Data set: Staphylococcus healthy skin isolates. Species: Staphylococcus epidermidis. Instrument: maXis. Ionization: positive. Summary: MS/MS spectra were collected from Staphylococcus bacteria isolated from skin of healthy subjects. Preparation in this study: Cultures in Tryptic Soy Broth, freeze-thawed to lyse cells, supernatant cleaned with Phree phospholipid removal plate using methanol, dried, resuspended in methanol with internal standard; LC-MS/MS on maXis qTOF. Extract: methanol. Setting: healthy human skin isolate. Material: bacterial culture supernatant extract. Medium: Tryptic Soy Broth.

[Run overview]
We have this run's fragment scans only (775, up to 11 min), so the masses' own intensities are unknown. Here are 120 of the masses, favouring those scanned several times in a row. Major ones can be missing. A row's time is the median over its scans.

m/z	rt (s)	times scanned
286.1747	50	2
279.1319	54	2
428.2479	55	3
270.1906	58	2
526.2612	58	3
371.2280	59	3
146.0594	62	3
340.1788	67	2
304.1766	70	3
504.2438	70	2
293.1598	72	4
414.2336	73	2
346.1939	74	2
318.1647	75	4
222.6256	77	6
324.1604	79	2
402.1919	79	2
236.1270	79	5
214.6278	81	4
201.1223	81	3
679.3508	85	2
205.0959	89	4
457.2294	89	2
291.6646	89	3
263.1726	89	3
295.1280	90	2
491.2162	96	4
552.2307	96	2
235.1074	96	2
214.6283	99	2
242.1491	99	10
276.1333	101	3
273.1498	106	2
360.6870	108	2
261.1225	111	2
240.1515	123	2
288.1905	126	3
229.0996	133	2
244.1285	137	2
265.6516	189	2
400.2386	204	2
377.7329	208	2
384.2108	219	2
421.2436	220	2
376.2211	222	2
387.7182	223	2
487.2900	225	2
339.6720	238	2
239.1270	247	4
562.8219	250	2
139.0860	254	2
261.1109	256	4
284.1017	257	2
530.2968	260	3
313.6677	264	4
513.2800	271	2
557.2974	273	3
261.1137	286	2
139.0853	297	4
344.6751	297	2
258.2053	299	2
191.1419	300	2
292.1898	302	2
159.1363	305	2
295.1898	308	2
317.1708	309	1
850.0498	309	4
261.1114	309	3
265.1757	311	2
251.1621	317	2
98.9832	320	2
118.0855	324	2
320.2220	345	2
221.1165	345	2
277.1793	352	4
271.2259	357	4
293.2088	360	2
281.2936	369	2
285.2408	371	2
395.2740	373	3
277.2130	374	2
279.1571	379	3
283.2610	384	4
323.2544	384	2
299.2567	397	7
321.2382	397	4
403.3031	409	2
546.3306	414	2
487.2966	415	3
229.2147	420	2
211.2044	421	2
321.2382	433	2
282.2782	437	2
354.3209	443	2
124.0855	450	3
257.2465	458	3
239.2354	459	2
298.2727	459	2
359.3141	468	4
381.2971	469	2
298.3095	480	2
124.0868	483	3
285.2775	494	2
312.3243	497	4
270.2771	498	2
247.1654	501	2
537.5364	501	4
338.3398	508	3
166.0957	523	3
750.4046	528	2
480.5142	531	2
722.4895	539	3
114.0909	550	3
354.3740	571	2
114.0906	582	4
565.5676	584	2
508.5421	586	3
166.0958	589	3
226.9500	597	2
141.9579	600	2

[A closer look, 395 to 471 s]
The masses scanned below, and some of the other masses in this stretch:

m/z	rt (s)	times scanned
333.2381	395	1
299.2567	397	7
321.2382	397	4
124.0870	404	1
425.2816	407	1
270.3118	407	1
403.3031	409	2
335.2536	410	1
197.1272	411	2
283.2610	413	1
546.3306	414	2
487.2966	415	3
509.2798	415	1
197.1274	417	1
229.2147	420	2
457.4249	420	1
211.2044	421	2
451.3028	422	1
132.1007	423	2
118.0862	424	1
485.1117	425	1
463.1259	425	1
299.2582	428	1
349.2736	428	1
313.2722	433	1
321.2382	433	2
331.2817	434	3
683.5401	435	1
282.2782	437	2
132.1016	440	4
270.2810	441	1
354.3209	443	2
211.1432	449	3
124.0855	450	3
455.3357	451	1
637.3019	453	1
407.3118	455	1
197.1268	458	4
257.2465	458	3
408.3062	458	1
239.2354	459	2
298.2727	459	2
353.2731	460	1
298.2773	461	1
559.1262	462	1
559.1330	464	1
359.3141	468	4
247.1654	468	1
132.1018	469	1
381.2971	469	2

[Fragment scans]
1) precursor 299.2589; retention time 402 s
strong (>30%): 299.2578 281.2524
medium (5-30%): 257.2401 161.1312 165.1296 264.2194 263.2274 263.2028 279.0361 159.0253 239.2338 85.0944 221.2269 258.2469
Best ion formula, uncertain: C18H35O3+. This scan alone may not settle the call.

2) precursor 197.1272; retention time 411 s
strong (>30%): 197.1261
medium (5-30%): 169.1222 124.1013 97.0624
Best ion formula, uncertain: C10H17N2O2+. This scan alone may not settle the call.

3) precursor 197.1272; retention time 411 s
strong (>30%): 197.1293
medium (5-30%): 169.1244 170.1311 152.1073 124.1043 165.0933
Best ion formula, uncertain: C10H17N2O2+. This scan alone may not settle the call.

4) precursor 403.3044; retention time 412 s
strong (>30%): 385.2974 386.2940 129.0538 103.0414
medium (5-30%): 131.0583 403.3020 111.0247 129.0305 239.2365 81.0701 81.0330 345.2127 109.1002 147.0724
Best ion formula, uncertain: C22H43O6+. This scan alone may not settle the call. Much of the strong signal is not assigned to this ion.

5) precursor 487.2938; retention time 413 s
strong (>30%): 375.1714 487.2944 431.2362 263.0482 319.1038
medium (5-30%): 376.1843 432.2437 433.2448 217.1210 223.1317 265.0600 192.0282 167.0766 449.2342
[M+H]+ of C29H43O4P; best candidate, uncertain: CC(C)(C)c1cc2c(c(C(C)(C)C)c1)OP(=O)(O)Oc1c(cc(C(C)(C)C)cc1C(C)(C)C)C2.
Peaks: 265.0600: C13H14O4P+; 375.1714: C21H28O4P+; 431.2362: C25H36O4P+ (loss of C4H8); 433.2448: C25H38O4P+ (loss of C4H6); 487.2944: C29H44O4P+ (precursor)
Chance of each structure for C29H43O4P [M+H]+: CC(C)(C)c1cc2c(c(C(C)(C)C)c1)OP(=O)(O)Oc1c(cc(C(C)(C)C)cc1C(C)(C)C)C2 (0.53); COP1(=O)Oc2c(cc(C(C)(C)C)cc2C(C)(C)C)-c2cc(C(C)(C)C)cc(C(C)(C)C)c2O1 (0.03); CC(C)(C)c1cc(C(C)(C)C)c2cc1Cc1cc(c(C(C)(C)C)cc1C(C)(C)C)OP(=O)(O)O2 (0.03); not listed (0.41)

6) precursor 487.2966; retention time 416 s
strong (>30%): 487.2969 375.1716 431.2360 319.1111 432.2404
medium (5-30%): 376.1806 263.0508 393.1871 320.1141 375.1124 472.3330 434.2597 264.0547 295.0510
[M+H]+ of C29H43O4P; best candidate, uncertain: CC(C)(C)c1cc2c(c(C(C)(C)C)c1)OP(=O)(O)Oc1c(cc(C(C)(C)C)cc1C(C)(C)C)C2.
Peaks: 319.1111: C17H20O4P+; 375.1716: C21H28O4P+; 431.2360: C25H36O4P+ (loss of C4H8); 487.2969: C29H44O4P+ (precursor)
Chance of each structure for C29H43O4P [M+H]+: CC(C)(C)c1cc2c(c(C(C)(C)C)c1)OP(=O)(O)Oc1c(cc(C(C)(C)C)cc1C(C)(C)C)C2 (0.54); COP1(=O)Oc2c(cc(C(C)(C)C)cc2C(C)(C)C)-c2cc(C(C)(C)C)cc(C(C)(C)C)c2O1 (0.03); CC(C)(C)c1cc(C(C)(C)C)c2cc1Cc1cc(c(C(C)(C)C)cc1C(C)(C)C)OP(=O)(O)O2 (0.03); not listed (0.40)

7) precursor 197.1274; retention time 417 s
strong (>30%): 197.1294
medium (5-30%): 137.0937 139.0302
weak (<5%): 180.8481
Best ion formula, uncertain: C10H17N2O2+. This scan alone may not settle the call.

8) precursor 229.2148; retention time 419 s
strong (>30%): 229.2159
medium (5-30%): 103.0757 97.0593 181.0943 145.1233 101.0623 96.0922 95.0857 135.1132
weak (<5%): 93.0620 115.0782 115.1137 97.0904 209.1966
Best ion formula, uncertain: C14H29O2+.

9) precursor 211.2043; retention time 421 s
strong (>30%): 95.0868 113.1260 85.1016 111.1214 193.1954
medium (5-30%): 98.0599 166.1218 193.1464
Best ion formula, uncertain: C14H27O+.
Peaks: 85.1016: C6H13+; 95.0868: C7H11+; 193.1954: C14H25+ (loss of H2O)
Chance of each structure for C14H26O [M+H]+: 5-(2-bicyclo[2.2.1]heptanyl)-2,4-dimethylpentan-1-ol, CC(CO)CC(C)CC1CC2CCC1C2 (0.12); C1CCCCCC2COCC2CCCC1 (0.04); CC(C)(O)C1CCC2(C)CCCCC2C1 (0.03); not listed (0.81)

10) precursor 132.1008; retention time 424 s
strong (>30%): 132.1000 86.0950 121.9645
C6H14NO2+; most likely C6H13NO2 as [M+H]+. No structure assigned. This scan alone may not settle the call.
Peaks: 86.0950: C5H12N+ (loss of CH2O2); 132.1000: C6H14NO2+ (precursor)
Chance of each structure for C6H13NO2 [M+H]+: Isoleucine, CCC(C)C(N)C(=O)O (0.28); Leucine, CC(C)CC(N)C(=O)O (0.04); not listed (0.68)

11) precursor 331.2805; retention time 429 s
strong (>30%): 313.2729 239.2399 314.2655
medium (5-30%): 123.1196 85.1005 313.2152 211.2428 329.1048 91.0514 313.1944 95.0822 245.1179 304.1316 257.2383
A weak lead: MG 16:0, C19H38O4, [M+H]+. Much of the strong signal is not assigned to this ion.

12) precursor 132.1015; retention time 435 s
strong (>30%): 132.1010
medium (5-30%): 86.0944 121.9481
Best ion formula, uncertain: C6H14NO2+. This scan alone may not settle the call.

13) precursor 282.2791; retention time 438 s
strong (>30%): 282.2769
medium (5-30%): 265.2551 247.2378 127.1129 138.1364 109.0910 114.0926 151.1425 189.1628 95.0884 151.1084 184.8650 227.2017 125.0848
Best ion formula, uncertain: C18H36NO+.

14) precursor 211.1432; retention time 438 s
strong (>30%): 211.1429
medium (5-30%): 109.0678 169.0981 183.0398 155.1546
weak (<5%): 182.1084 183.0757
Best ion formula, uncertain: C11H19N2O2+. This scan alone may not settle the call.

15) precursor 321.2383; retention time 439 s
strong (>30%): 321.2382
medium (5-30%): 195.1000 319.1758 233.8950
Ion formula C18H34NaO3+; adduct and structure open. Another ion of the same compound would help confirm this.
Peaks: 195.1000: C9H16NaO3+; 321.2382: C18H34NaO3+ (precursor)

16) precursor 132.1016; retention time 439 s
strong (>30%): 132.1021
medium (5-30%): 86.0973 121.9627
Tentatively Leucine, CC(C)CC(N)C(=O)O or a related isomer (C6H13NO2, [M+H]+). This scan alone may not settle the call.
Peaks: 86.0973: C5H12N+ (loss of CH2O2); 132.1021: C6H14NO2+ (precursor)

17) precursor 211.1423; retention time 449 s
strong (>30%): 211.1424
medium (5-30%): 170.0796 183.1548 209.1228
Best ion formula, uncertain: C11H19N2O2+. This scan alone may not settle the call.

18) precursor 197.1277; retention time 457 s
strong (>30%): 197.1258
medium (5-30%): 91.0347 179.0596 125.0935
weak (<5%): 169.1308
Best ion formula, uncertain: C10H17N2O2+. This scan alone may not settle the call.

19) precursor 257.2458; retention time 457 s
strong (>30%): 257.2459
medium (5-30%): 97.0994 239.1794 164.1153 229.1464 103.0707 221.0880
C16H33O2+; most likely C16H32O2 as [M+H]+. No structure assigned.

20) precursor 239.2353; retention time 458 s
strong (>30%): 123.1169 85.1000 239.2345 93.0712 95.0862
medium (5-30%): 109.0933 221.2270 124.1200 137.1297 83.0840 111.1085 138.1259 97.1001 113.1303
Best ion formula, uncertain: C16H31O+.
Peaks: 83.0840: C6H11+; 85.1000: C6H13+; 93.0712: C7H9+; 95.0862: C7H11+; 97.1001: C7H13+; 123.1169: C9H15+; 221.2270: C16H29+ (loss of H2O); 239.2345: C16H31O+ (precursor)

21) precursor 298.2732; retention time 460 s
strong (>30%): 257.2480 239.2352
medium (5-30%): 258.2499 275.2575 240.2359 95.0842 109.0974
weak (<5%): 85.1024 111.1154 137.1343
Ion formula C18H36NO2+; adduct and structure open.
Peaks: 85.1024: C6H13+; 95.0842: C7H11+; 111.1154: C8H15+; 239.2352: C16H31O+ (loss of C2H5NO); 257.2480: C16H33O2+ (loss of C2H3N)

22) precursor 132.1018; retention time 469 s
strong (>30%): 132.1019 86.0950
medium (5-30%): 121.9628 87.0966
C6H14NO2+; most likely C6H13NO2 as [M+H]+. No structure assigned.
Peaks: 86.0950: C5H12N+ (loss of CH2O2); 132.1019: C6H14NO2+ (precursor)
Chance of each structure for C6H13NO2 [M+H]+: Leucine, CC(C)CC(N)C(=O)O (0.30); Isoleucine, CCC(C)C(N)C(=O)O (0.08); not listed (0.62)

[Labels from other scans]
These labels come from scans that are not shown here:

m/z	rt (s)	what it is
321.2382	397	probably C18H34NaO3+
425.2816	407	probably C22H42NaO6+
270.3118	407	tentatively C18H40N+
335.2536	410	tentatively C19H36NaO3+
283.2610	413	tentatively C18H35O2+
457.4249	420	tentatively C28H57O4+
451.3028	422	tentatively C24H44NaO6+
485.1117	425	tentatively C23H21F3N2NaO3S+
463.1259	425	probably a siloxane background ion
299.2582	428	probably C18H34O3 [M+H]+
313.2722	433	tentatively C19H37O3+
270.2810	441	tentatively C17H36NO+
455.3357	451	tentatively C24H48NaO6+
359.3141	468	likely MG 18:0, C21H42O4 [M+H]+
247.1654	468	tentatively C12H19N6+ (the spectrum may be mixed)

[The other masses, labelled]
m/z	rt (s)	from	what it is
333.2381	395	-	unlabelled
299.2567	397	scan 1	tentatively C18H35O3+
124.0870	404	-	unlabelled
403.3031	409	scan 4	tentatively C22H43O6+ (the spectrum may be mixed)
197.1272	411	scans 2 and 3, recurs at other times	tentatively C10H17N2O2+ (perhaps background, or a peak's tail)
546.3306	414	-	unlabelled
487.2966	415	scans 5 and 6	tentatively CC(C)(C)c1cc2c(c(C(C)(C)C)c1)OP(=O)(O)Oc1c(cc(C(C)(C)C)cc1C(C)(C)C)C2, C29H43O4P [M+H]+, usually a lab contaminant
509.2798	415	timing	probably [M+Na]+ of the molecule that gives 487.2966 (C29H43O4P), usually a lab contaminant
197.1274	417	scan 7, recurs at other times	tentatively C10H17N2O2+ (perhaps background, or a peak's tail)
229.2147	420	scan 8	tentatively C14H29O2+
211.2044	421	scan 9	tentatively C14H27O+
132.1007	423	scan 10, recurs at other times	probably C6H13NO2 [M+H]+ (perhaps background, or a peak's tail)
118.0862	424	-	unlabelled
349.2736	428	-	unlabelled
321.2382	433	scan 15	probably C18H34NaO3+
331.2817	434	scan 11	tentatively MG 16:0, C19H38O4 [M+H]+ (the spectrum may be mixed)
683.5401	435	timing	probably [2M+Na]+ of the molecule that gives 331.2817 (tentatively MG 16:0)
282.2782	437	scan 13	tentatively C18H36NO+
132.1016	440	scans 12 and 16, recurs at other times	tentatively Leucine or an isomer, C6H13NO2 [M+H]+ (perhaps background, or a peak's tail)
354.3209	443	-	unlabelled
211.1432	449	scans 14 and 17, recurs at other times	tentatively C11H19N2O2+ (perhaps background, or a peak's tail)
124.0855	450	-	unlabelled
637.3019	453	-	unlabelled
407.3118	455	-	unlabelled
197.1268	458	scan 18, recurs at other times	tentatively C10H17N2O2+ (perhaps background, or a peak's tail)
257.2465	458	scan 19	probably C16H32O2 [M+H]+
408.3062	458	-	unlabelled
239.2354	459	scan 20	tentatively C16H31O+
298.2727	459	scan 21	C18H36NO2+
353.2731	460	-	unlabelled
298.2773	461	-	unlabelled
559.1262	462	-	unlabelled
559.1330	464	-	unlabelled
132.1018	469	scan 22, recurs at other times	probably C6H13NO2 [M+H]+ (perhaps background, or a peak's tail)
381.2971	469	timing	probably [M+Na]+ of the molecule that gives 359.3141 (likely MG 18:0)

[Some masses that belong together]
- At 415 s, 2 masses probably come from one molecule, tentatively CC(C)(C)c1cc2c(c(C(C)(C)C)c1)OP(=O)(O)Oc1c(cc(C(C)(C)C)cc1C(C)(C)C)C2 (C29H43O4P), usually a lab contaminant: 487.2966 [M+H]+ and 509.2798 [M+Na]+.
- At 434 s, 2 masses probably come from one molecule, tentatively MG 16:0 (C19H38O4): 331.2817 [M+H]+ and 683.5401 [2M+Na]+.
- At 468 s, 2 masses probably come from one molecule, likely MG 18:0 (C21H42O4): 359.3141 [M+H]+ and 381.2971 [M+Na]+.